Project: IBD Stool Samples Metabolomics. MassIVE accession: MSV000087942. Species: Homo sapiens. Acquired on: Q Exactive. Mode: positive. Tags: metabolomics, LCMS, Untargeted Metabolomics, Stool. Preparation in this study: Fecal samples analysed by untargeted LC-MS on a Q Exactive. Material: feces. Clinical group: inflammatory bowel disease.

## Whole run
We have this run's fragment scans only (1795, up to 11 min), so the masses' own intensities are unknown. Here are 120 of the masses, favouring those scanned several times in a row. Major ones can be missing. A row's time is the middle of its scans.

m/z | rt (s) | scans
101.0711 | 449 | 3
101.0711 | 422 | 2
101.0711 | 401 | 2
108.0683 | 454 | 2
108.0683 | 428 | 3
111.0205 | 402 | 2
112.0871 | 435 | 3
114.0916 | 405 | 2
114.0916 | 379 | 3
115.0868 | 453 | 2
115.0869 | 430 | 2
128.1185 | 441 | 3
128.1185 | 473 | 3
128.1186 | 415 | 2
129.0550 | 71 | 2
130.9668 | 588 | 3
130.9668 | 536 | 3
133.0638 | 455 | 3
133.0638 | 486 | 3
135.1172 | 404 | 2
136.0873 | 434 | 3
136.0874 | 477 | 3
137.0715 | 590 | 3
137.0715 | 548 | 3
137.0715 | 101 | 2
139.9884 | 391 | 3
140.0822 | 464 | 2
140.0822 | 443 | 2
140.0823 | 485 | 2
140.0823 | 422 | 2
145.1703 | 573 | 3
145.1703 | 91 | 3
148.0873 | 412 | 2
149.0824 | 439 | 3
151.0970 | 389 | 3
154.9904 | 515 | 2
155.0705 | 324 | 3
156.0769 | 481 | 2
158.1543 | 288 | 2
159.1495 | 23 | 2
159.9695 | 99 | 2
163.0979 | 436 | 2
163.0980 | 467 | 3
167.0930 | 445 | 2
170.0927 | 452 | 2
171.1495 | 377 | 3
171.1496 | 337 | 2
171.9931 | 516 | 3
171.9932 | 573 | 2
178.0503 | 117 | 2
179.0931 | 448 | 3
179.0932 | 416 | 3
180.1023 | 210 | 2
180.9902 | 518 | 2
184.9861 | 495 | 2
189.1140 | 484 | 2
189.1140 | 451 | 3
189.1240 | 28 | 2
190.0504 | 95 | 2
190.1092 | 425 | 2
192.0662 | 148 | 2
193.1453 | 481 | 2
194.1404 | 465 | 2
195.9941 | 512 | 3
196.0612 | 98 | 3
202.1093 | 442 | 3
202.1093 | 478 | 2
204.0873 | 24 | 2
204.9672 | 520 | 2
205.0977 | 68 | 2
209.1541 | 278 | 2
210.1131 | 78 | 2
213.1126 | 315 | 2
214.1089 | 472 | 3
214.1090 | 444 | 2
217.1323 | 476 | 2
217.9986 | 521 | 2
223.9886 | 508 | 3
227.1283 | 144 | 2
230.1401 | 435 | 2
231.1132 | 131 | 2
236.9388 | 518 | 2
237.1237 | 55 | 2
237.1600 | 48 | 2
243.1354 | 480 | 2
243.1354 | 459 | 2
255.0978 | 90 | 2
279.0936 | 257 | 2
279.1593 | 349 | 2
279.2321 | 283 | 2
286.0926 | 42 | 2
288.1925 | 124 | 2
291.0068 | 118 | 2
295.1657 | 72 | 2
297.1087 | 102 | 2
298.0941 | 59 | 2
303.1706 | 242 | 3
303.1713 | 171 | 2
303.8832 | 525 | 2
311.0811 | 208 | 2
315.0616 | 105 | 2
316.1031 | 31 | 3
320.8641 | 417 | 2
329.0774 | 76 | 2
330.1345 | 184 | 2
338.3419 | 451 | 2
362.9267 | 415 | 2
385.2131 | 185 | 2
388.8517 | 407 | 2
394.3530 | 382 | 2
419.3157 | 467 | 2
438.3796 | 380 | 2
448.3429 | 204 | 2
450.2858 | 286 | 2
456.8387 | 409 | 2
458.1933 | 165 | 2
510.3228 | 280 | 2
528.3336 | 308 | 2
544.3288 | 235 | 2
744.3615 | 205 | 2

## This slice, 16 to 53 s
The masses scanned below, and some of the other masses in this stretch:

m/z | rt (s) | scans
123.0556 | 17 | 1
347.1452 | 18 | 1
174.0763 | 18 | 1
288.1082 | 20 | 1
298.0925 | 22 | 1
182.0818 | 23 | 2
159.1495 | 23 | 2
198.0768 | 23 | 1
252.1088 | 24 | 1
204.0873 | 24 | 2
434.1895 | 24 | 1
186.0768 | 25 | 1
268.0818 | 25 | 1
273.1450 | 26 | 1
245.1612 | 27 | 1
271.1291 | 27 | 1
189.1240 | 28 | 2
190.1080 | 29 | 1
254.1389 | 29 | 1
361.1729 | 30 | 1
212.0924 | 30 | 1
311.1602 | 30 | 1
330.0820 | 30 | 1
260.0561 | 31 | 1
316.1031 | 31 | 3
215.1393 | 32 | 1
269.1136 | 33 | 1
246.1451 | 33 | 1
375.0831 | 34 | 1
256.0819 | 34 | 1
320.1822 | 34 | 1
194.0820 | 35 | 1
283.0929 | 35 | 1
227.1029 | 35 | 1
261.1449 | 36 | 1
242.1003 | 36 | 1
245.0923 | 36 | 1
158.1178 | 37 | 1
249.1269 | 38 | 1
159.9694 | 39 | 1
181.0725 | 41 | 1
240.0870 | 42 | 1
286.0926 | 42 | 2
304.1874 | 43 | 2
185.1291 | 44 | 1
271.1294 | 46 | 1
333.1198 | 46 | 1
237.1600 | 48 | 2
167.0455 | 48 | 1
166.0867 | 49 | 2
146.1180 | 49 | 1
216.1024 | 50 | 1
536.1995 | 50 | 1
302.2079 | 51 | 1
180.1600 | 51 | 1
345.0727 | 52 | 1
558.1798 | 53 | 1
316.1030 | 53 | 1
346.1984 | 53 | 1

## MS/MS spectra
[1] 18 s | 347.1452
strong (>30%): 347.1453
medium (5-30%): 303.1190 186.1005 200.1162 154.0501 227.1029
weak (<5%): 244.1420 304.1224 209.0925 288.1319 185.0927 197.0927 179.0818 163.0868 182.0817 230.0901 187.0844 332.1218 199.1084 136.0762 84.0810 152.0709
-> Formula C14H22N2O8, ion [M+H]+. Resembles Porphyra-334 (COC1=C(NC(C(=O)O)C(C)O)CC(O)(CO)CC1=NCC(=O)O) but not peak for peak; possibly an isomer.
Fragment ions: 347.1453 = C14H23N2O8+ precursor; 303.1190 = C12H19N2O7+ loss of C2H4O; 227.1029 = C10H15N2O4+; 209.0925 = C10H13N2O3+; 199.1084 = C9H15N2O3+; 197.0927 = C9H13N2O3+; 185.0927 = C8H13N2O3+; 182.0817 = C9H12NO3+; 163.0868 = C9H11N2O+

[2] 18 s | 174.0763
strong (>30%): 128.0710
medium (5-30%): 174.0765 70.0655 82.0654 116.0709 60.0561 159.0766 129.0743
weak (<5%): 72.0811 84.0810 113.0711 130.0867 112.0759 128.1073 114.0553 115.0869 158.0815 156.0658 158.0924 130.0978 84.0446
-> Likely formula C7H11NO4 ([M+H]+, ion C7H12NO4+).
Structure candidates for C7H11NO4 [M+H]+, most likely first: 2,6-Piperidinedicarboxylic acid, O=C(O)C1CCCC(C(=O)O)N1 14%; something else 86%
Fragment ions: 174.0765 = C7H12NO4+ precursor; 130.0867 = C6H12NO2+ loss of CO2; 128.0710 = C6H10NO2+ loss of CH2O2; 116.0709 = C5H10NO2+ loss of C2H2O2; 112.0759 = C6H10NO+ loss of CH2O3; 84.0810 = C5H10N+ loss of C2H2O4; 82.0654 = C5H8N+ loss of C2H4O4; 72.0811 = C4H10N+; 70.0655 = C4H8N+

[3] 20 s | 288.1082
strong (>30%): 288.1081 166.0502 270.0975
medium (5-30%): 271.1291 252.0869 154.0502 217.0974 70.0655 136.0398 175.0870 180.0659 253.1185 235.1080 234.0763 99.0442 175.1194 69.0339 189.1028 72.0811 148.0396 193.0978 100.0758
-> Likely formula C12H17NO7 ([M+H]+, ion C12H18NO7+).
Fragment ions: 288.1081 = C12H18NO7+ precursor; 270.0975 = C12H16NO6+ loss of H2O; 252.0869 = C12H14NO5+ loss of 2 H2O; 234.0763 = C12H12NO4+ loss of 3 H2O; 180.0659 = C9H10NO3+; 166.0502 = C8H8NO3+; 154.0502 = C7H8NO3+; 148.0396 = C8H6NO2+; 136.0398 = C7H6NO2+; 100.0758 = C5H10NO+; 99.0442 = C5H7O2+; 72.0811 = C4H10N+; 70.0655 = C4H8N+; 69.0339 = C4H5O+

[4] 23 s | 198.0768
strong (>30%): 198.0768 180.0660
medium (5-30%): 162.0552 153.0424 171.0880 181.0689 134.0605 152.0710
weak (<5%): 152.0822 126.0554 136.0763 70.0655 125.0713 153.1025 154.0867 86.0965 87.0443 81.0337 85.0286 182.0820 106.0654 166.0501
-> Likely formula C9H11NO4 ([M+H]+, ion C9H12NO4+).
Fragment ions: 198.0768 = C9H12NO4+ precursor; 180.0660 = C9H10NO3+ loss of H2O; 162.0552 = C9H8NO2+ loss of 2 H2O; 153.0424 = C7H7NO3+•; 152.0710 = C8H10NO2+ loss of CH2O2; 136.0763 = C8H10NO+ loss of CH2O3; 134.0605 = C8H8NO+ loss of CH2O2 + H2O; 126.0554 = C6H8NO2+ loss of C3H4O2; 70.0655 = C4H8N+

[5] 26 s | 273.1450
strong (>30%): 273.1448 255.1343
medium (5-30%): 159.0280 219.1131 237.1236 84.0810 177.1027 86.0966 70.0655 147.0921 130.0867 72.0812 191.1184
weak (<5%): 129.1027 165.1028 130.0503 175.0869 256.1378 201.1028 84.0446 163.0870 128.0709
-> Likely formula C12H20N2O5 ([M+H]+, ion C12H21N2O5+).
Structure candidates for C12H20N2O5 [M+H]+, most likely first: 4-[5-(3,4-dihydroxybutyl)pyrazin-2-yl]butane-1,2,3-triol, OCC(O)CCc1cnc(CC(O)C(O)CO)cn1 6%; 1-[6-(4-hydroxybutyl)pyrazin-2-yl]butane-1,2,3,4-tetrol, OCCCCc1cncc(C(O)C(O)C(O)CO)n1 5%; something else 89%
Fragment ions: 273.1448 = C12H21N2O5+ precursor; 255.1343 = C12H19N2O4+ loss of H2O; 237.1236 = C12H17N2O3+ loss of 2 H2O; 219.1131 = C12H15N2O2+ loss of 3 H2O; 201.1028 = C12H13N2O+; 191.1184 = C11H15N2O+; 177.1027 = C10H13N2O+; 175.0869 = C10H11N2O+; 165.1028 = C9H13N2O+; 163.0870 = C9H11N2O+; 147.0921 = C9H11N2+; 130.0867 = C6H12NO2+; 130.0503 = C5H8NO3+; 129.1027 = C6H13N2O+; 128.0709 = C6H10NO2+; 86.0966 = C5H12N+; 84.0810 = C5H10N+; 84.0446 = C4H6NO+; 72.0812 = C4H10N+; 70.0655 = C4H8N+

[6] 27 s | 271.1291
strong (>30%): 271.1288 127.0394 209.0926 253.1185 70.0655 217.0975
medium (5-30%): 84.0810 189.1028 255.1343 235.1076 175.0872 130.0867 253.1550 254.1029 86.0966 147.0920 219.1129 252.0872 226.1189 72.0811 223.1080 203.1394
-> Ion formula C12H19N2O5+; adduct and structure open.
Fragment ions: 271.1288 = C12H19N2O5+ precursor; 254.1029 = C12H16NO5+ loss of NH3; 253.1185 = C12H17N2O4+ loss of H2O; 235.1076 = C12H15N2O3+ loss of 2 H2O; 223.1080 = C11H15N2O3+ loss of CH4O2; 217.0975 = C12H13N2O2+ loss of 3 H2O; 209.0926 = C10H13N2O3+ loss of C2H6O2; 189.1028 = C11H13N2O+; 175.0872 = C10H11N2O+; 147.0920 = C9H11N2+; 130.0867 = C6H12NO2+; 127.0394 = C6H7O3+; 86.0966 = C5H12N+; 84.0810 = C5H10N+; 72.0811 = C4H10N+; 70.0655 = C4H8N+

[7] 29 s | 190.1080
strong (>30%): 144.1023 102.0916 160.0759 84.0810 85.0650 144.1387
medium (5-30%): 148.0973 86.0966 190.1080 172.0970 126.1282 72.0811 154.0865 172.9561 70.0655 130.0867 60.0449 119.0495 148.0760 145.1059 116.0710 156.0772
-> Ion formula C8H16NO4+; adduct and structure open. Class: Carboxylic acids and derivatives.
Fragment ions: 190.1080 = C8H16NO4+ precursor; 172.0970 = C8H14NO3+ loss of H2O; 154.0865 = C8H12NO2+ loss of 2 H2O; 148.0973 = C6H14NO3+ loss of C2H2O; 144.1023 = C7H14NO2+ loss of CH2O2; 130.0867 = C6H12NO2+ loss of C2H4O2; 119.0495 = C8H7O+; 116.0710 = C5H10NO2+ loss of C3H6O2; 102.0916 = C5H12NO+ loss of C3H4O3; 86.0966 = C5H12N+; 85.0650 = C5H9O+; 84.0810 = C5H10N+; 72.0811 = C4H10N+; 70.0655 = C4H8N+; 60.0449 = C2H6NO+

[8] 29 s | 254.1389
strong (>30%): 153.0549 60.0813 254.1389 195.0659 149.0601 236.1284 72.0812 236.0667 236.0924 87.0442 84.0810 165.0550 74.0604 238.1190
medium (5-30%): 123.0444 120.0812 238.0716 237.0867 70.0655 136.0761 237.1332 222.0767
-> Best ion formula, uncertain: C13H20NO4+. Another ion of the same compound would help confirm this.
Fragment ions: 254.1389 = C13H20NO4+ precursor; 236.1284 = C13H18NO3+ loss of H2O; 195.0659 = C10H11O4+ loss of C3H9N; 165.0550 = C9H9O3+ loss of C4H11NO; 153.0549 = C8H9O3+; 149.0601 = C9H9O2+; 136.0761 = C8H10NO+; 123.0444 = C7H7O2+; 120.0812 = C8H10N+; 87.0442 = C4H7O2+; 84.0810 = C5H10N+; 74.0604 = C3H8NO+; 72.0812 = C4H10N+; 70.0655 = C4H8N+; 60.0813 = C3H10N+

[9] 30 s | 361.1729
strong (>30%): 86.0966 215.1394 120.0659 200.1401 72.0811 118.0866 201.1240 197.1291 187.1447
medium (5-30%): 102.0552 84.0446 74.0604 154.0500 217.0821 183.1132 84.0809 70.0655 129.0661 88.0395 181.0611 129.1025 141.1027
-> Likely formula C14H24N4O7 ([M+H]+, ion C14H25N4O7+).
Fragment ions: 217.0821 = C8H13N2O5+; 215.1394 = C10H19N2O3+; 201.1240 = C9H17N2O3+; 200.1401 = C9H18N3O2+; 197.1291 = C10H17N2O2+; 187.1447 = C9H19N2O2+; 183.1132 = C9H15N2O2+; 181.0611 = C8H9N2O3+; 154.0500 = C7H8NO3+; 141.1027 = C7H13N2O+; 129.1025 = C6H13N2O+; 129.0661 = C5H9N2O2+; 120.0659 = C4H10NO3+; 118.0866 = C5H12NO2+; 102.0552 = C4H8NO2+; 88.0395 = C3H6NO2+; 86.0966 = C5H12N+; 84.0809 = C5H10N+; 84.0446 = C4H6NO+; 74.0604 = C3H8NO+; 72.0811 = C4H10N+; 70.0655 = C4H8N+

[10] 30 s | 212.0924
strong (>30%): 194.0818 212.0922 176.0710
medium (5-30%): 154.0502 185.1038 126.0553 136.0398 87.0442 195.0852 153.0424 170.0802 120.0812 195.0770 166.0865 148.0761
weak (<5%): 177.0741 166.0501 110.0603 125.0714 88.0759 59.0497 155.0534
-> Ion formula C10H14NO4+; adduct and structure open.
Fragment ions: 212.0922 = C10H14NO4+ precursor; 194.0818 = C10H12NO3+ loss of H2O; 176.0710 = C10H10NO2+ loss of 2 H2O; 166.0865 = C9H12NO2+ loss of CH2O2; 154.0502 = C7H8NO3+ loss of C3H6O; 148.0761 = C9H10NO+ loss of CH2O2 + H2O; 136.0398 = C7H6NO2+ loss of C3H8O2; 126.0553 = C6H8NO2+ loss of C4H6O2; 120.0812 = C8H10N+ loss of C2H4O4; 87.0442 = C4H7O2+

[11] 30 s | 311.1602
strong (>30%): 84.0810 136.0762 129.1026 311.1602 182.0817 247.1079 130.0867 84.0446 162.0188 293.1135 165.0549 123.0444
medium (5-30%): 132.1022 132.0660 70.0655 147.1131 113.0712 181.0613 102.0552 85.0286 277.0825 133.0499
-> Likely formula C15H22N2O5 ([M+H]+, ion C15H23N2O5+). Class: Carboxylic acids and derivatives.
Fragment ions: 311.1602 = C15H23N2O5+ precursor; 247.1079 = C13H15N2O3+; 182.0817 = C9H12NO3+; 181.0613 = C8H9N2O3+; 165.0549 = C9H9O3+; 147.1131 = C6H15N2O2+; 136.0762 = C8H10NO+; 133.0499 = C5H9O4+; 132.1022 = C6H14NO2+; 132.0660 = C5H10NO3+; 130.0867 = C6H12NO2+; 129.1026 = C6H13N2O+; 123.0444 = C7H7O2+; 113.0712 = C5H9N2O+; 102.0552 = C4H8NO2+; 85.0286 = C4H5O2+; 84.0810 = C5H10N+; 84.0446 = C4H6NO+; 70.0655 = C4H8N+

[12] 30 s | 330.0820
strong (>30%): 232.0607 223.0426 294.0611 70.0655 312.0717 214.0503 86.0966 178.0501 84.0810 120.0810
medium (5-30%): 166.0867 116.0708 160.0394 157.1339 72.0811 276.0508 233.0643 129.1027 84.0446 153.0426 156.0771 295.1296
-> Likely formula C13H15NO9 ([M+H]+, ion C13H16NO9+).
Structure candidates for C13H15NO9 [M+H]+, most likely first: O=C(O)c1cc(NC(=O)C2OC(O)C(O)C(O)C2O)ccc1O 23%; O=C(O)c1ccc(O)c(NC2OC(C(=O)O)C(O)C(O)C2O)c1 (in silico) 3%; O=C(O)c1cc(NC2OC(C(=O)O)C(O)C(O)C2O)ccc1O (in silico) 3%; something else 71%
Fragment ions: 312.0717 = C13H14NO8+ loss of H2O; 294.0611 = C13H12NO7+ loss of 2 H2O; 276.0508 = C13H10NO6+ loss of 3 H2O; 232.0607 = C12H10NO4+; 214.0503 = C12H8NO3+; 178.0501 = C9H8NO3+; 166.0867 = C9H12NO2+; 160.0394 = C9H6NO2+; 153.0426 = C7H7NO3+•; 120.0810 = C8H10N+; 116.0708 = C5H10NO2+; 86.0966 = C5H12N+; 84.0810 = C5H10N+; 84.0446 = C4H6NO+; 72.0811 = C4H10N+; 70.0655 = C4H8N+

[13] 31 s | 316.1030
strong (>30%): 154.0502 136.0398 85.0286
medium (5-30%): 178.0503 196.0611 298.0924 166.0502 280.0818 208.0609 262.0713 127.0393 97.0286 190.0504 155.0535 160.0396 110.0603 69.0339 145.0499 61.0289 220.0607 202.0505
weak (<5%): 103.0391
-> Level 3: related to the [M+H]+ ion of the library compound, Cc1ccc([N+](=O)[O-])cc1NC1OC(C(O)CO)C(O)C1O, with +O -HN (+0.9840 Da). Ion C13H18NO8+, neutral C13H17NO8. The link is tentative.
Fragment ions: 298.0924 = C13H16NO7+ loss of H2O; 280.0818 = C13H14NO6+ loss of 2 H2O; 262.0713 = C13H12NO5+ loss of 3 H2O; 220.0607 = C11H10NO4+; 208.0609 = C10H10NO4+; 196.0611 = C9H10NO4+; 190.0504 = C10H8NO3+; 178.0503 = C9H8NO3+; 166.0502 = C8H8NO3+; 154.0502 = C7H8NO3+; 145.0499 = C6H9O4+; 127.0393 = C6H7O3+; 103.0391 = C4H7O3+; 97.0286 = C5H5O2+; 85.0286 = C4H5O2+; 69.0339 = C4H5O+; 61.0289 = C2H5O2+

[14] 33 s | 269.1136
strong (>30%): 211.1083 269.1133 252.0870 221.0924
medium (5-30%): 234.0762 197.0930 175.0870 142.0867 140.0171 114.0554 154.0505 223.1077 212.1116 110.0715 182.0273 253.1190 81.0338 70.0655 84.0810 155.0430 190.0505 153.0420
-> Ion formula C12H17N2O5+; adduct and structure open.
Fragment ions: 269.1133 = C12H17N2O5+ precursor; 252.0870 = C12H14NO5+ loss of NH3; 234.0762 = C12H12NO4+ loss of H2O + NH3; 223.1077 = C11H15N2O3+ loss of CH2O2; 221.0924 = C11H13N2O3+ loss of CH4O2; 211.1083 = C10H15N2O3+ loss of C2H2O2; 197.0930 = C9H13N2O3+ loss of C3H4O2; 190.0505 = C10H8NO3+; 175.0870 = C10H11N2O+ loss of C2H6O4; 154.0505 = C7H8NO3+; 142.0867 = C7H12NO2+; 114.0554 = C5H8NO2+; 84.0810 = C5H10N+; 81.0338 = C5H5O+; 70.0655 = C4H8N+

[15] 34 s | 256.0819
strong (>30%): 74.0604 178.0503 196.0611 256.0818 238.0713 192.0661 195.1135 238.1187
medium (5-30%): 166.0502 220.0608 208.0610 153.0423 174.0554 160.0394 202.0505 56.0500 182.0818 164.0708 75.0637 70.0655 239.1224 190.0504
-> Likely formula C11H13NO6 ([M+H]+, ion C11H14NO6+).
Fragment ions: 256.0818 = C11H14NO6+ precursor; 238.0713 = C11H12NO5+ loss of H2O; 220.0608 = C11H10NO4+ loss of 2 H2O; 208.0610 = C10H10NO4+ loss of CH4O2; 202.0505 = C11H8NO3+ loss of 3 H2O; 196.0611 = C9H10NO4+ loss of C2H4O2; 192.0661 = C10H10NO3+ loss of CH2O2 + H2O; 190.0504 = C10H8NO3+; 182.0818 = C9H12NO3+ loss of C2H2O3; 178.0503 = C9H8NO3+ loss of C2H6O3; 174.0554 = C10H8NO2+; 166.0502 = C8H8NO3+ loss of C3H6O3; 164.0708 = C9H10NO2+ loss of C2H4O4; 160.0394 = C9H6NO2+; 153.0423 = C7H7NO3+•; 74.0604 = C3H8NO+; 70.0655 = C4H8N+; 56.0500 = C3H6N+

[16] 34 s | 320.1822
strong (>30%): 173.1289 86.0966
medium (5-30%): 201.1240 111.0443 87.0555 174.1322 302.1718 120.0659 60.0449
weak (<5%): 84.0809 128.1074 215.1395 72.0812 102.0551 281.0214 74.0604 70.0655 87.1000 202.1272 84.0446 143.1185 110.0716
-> Likely formula C13H25N3O6 ([M+H]+, ion C13H26N3O6+).
Fragment ions: 302.1718 = C13H24N3O5+ loss of H2O; 215.1395 = C10H19N2O3+; 201.1240 = C9H17N2O3+; 173.1289 = C8H17N2O2+; 128.1074 = C7H14NO+; 120.0659 = C4H10NO3+; 111.0443 = C6H7O2+; 102.0551 = C4H8NO2+; 87.0555 = C3H7N2O+; 86.0966 = C5H12N+; 84.0809 = C5H10N+; 72.0812 = C4H10N+; 60.0449 = C2H6NO+

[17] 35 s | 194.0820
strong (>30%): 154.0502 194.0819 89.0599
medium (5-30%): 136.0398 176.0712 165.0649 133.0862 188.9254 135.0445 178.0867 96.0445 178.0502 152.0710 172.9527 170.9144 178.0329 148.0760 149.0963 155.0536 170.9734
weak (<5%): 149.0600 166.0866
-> Ion formula C10H12NO3+; adduct and structure open.
Fragment ions: 194.0819 = C10H12NO3+ precursor; 178.0502 = C9H8NO3+ loss of CH4; 176.0712 = C10H10NO2+ loss of H2O; 166.0866 = C9H12NO2+ loss of CO; 154.0502 = C7H8NO3+ loss of C3H4; 152.0710 = C8H10NO2+ loss of C2H2O; 149.0600 = C9H9O2+ loss of CH3NO; 148.0760 = C9H10NO+ loss of CH2O2; 136.0398 = C7H6NO2+ loss of C3H6O; 135.0445 = C8H7O2+ loss of C2H5NO; 96.0445 = C5H6NO+ loss of C5H6O2; 89.0599 = C4H9O2+

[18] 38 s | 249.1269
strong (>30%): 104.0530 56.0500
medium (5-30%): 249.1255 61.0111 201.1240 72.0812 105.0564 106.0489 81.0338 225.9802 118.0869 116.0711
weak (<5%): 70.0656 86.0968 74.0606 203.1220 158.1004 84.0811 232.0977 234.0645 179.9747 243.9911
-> C10H20N2O3S, [M+H]+: met-val or an isomer (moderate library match). CSCCC(N)C(=O)NC(C(=O)O)C(C)C.
Fragment ions: 249.1255 = C10H21N2O3S+ precursor; 203.1220 = C9H19N2OS+ loss of CH2O2; 201.1240 = C9H17N2O3+ loss of CH4S; 158.1004 = C8H16NS+ loss of C2H5NO3; 118.0869 = C5H12NO2+; 116.0711 = C5H10NO2+; 104.0530 = C4H10NS+; 86.0968 = C5H12N+; 84.0811 = C5H10N+; 74.0606 = C3H8NO+; 72.0812 = C4H10N+; 70.0656 = C4H8N+; 61.0111 = C2H5S+; 56.0500 = C3H6N+

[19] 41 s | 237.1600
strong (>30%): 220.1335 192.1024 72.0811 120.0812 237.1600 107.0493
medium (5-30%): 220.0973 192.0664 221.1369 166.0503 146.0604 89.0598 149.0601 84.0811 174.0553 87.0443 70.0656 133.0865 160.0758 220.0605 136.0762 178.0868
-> Likely formula C13H20N2O2 ([M+H]+, ion C13H21N2O2+).
Structure candidates for C13H20N2O2 [M+H]+, most likely first: N-(4-aminobutyl)-3-(4-hydroxyphenyl)propanimidic acid, NCCCCNC(=O)CCc1ccc(O)cc1 47%; N-(4-aminobutyl)-3-(2-hydroxyphenyl)propanamide, NCCCCNC(=O)CCc1ccccc1O 12%; something else 41%
Fragment ions: 237.1600 = C13H21N2O2+ precursor; 220.1335 = C13H18NO2+ loss of NH3; 192.1024 = C11H14NO2+ loss of C2H7N; 178.0868 = C10H12NO2+ loss of C3H9N; 160.0758 = C10H10NO+; 149.0601 = C9H9O2+ loss of C4H12N2; 136.0762 = C8H10NO+; 120.0812 = C8H10N+; 107.0493 = C7H7O+; 87.0443 = C4H7O2+; 84.0811 = C5H10N+; 72.0811 = C4H10N+; 70.0656 = C4H8N+

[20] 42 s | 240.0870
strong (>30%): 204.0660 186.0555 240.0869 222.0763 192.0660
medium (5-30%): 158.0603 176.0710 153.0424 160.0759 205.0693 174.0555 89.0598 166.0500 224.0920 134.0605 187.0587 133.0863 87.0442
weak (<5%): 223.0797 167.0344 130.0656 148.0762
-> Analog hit: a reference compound | O=C(O)c1cccc(O)c1NCC(O)CO | [M+H]+ | delta +12.0000 | +C. That gives C11H13NO5 ([M+H]+). The link is tentative.
Fragment ions: 240.0869 = C11H14NO5+ precursor; 222.0763 = C11H12NO4+ loss of H2O; 204.0660 = C11H10NO3+ loss of 2 H2O; 192.0660 = C10H10NO3+ loss of CH4O2; 186.0555 = C11H8NO2+ loss of 3 H2O; 176.0710 = C10H10NO2+ loss of CH2O2 + H2O; 174.0555 = C10H8NO2+; 166.0500 = C8H8NO3+ loss of C3H6O2; 160.0759 = C10H10NO+ loss of CH4O4; 158.0603 = C10H8NO+; 148.0762 = C9H10NO+ loss of C2H4O4; 134.0605 = C8H8NO+

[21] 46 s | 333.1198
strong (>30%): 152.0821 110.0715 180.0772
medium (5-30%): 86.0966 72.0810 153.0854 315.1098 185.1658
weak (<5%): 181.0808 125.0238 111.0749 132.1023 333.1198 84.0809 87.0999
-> Candidate ion formulas, none certain: C15H17N4O5+, score 0.82. Top candidate: [M+H]+ of C15H16N4O5. Under C15H17N4O5+: assigned product ions: 315.1098 C15H15N4O4+, 180.0772 C8H10N3O2+, 152.0821 C7H10N3O+, 125.0238 C6H5O3+, 110.0715 C5H8N3+, 86.0966 C5H12N+, 72.0810 C4H10N+. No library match.

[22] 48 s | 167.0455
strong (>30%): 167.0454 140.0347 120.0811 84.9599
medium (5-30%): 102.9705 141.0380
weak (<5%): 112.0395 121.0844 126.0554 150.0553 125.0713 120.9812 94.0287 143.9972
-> Likely formula C7H6N2O3 ([M+H]+, ion C7H7N2O3+).
Structure candidates for C7H6N2O3 [M+H]+, most likely first: 6-carbamoylpyridine-2-carboxylic acid, NC(=O)c1cccc(C(=O)O)n1 12%; 2-carbamoylpyridine-4-carboxylic acid, NC(=O)c1cc(C(=O)O)ccn1 8%; something else 80%
Fragment ions: 167.0454 = C7H7N2O3+ precursor; 140.0347 = C6H6NO3+ loss of HCN; 112.0395 = C5H6NO2+ loss of C2HNO

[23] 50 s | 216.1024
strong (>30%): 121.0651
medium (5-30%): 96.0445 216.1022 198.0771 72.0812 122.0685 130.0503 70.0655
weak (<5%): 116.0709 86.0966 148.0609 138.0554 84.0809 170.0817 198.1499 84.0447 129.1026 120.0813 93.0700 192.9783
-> Ion formula C13H14NO2+; adduct and structure open.
Fragment ions: 216.1022 = C13H14NO2+ precursor; 121.0651 = C8H9O+ loss of C5H5NO; 116.0709 = C5H10NO2+; 96.0445 = C5H6NO+; 70.0655 = C4H8N+

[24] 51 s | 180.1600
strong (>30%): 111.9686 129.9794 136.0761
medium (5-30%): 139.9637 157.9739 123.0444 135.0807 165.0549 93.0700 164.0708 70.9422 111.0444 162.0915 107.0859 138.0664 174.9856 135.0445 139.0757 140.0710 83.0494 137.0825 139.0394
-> No formula scored well. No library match.

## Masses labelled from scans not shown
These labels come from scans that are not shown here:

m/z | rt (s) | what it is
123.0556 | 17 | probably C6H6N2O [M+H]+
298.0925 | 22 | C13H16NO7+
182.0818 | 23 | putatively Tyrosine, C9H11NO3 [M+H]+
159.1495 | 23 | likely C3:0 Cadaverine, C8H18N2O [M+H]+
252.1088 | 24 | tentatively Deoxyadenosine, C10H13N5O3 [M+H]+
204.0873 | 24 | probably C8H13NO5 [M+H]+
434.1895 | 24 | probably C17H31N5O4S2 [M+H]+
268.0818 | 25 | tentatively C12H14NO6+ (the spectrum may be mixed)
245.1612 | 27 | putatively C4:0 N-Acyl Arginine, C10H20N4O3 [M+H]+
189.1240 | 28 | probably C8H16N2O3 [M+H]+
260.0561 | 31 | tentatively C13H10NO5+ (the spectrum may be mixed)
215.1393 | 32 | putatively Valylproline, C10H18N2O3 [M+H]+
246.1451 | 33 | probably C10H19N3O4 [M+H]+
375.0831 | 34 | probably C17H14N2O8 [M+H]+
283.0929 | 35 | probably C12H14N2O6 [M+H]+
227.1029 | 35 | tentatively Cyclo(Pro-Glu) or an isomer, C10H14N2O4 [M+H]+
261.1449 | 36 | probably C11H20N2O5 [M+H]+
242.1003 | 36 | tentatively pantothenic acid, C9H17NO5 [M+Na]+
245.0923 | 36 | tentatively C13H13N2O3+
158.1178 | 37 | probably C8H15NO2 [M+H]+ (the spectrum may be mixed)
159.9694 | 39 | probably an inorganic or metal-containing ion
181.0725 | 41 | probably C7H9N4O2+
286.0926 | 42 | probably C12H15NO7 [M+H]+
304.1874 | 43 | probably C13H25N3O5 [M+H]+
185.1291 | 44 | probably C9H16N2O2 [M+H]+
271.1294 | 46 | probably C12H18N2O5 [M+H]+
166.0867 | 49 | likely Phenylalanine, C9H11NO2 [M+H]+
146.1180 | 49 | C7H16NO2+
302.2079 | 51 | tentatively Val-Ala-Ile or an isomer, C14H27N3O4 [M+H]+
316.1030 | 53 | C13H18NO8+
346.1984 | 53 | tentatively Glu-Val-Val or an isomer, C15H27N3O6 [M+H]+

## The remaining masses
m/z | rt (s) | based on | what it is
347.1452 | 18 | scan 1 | tentatively Porphyra-334 or an isomer, C14H22N2O8 [M+H]+
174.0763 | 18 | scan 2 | probably C7H11NO4 [M+H]+
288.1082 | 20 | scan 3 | probably C12H17NO7 [M+H]+
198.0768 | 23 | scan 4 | probably C9H11NO4 [M+H]+
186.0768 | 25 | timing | probably [M+H-H2O]+ of the molecule that gives 204.0873 (C8H13NO5)
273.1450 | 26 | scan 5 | probably C12H20N2O5 [M+H]+
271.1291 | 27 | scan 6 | C12H19N2O5+
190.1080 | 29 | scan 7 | C8H16NO4+
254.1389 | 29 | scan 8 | tentatively C13H20NO4+
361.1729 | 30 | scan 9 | probably C14H24N4O7 [M+H]+
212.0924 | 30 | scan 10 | C10H14NO4+
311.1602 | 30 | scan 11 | probably C15H22N2O5 [M+H]+
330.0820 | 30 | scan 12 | probably C13H15NO9 [M+H]+
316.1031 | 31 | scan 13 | probably C13H17NO8 [M+H]+
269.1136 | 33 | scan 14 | C12H17N2O5+
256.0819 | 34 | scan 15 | probably C11H13NO6 [M+H]+
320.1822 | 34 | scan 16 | probably C13H25N3O6 [M+H]+
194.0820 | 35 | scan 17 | C10H12NO3+
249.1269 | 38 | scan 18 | tentatively met-val or an isomer, C10H20N2O3S [M+H]+
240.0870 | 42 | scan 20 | probably C11H13NO5 [M+H]+
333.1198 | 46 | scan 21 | unlabelled
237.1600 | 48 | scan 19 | probably C13H20N2O2 [M+H]+
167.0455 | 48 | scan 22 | probably C7H6N2O3 [M+H]+
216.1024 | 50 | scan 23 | C13H14NO2+
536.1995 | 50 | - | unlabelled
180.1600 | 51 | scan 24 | unlabelled
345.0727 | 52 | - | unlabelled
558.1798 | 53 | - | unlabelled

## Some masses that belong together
- At 24 s, 2 masses probably come from one molecule, C8H13NO5: 204.0873 [M+H]+ and 186.0768 [M+H-H2O]+.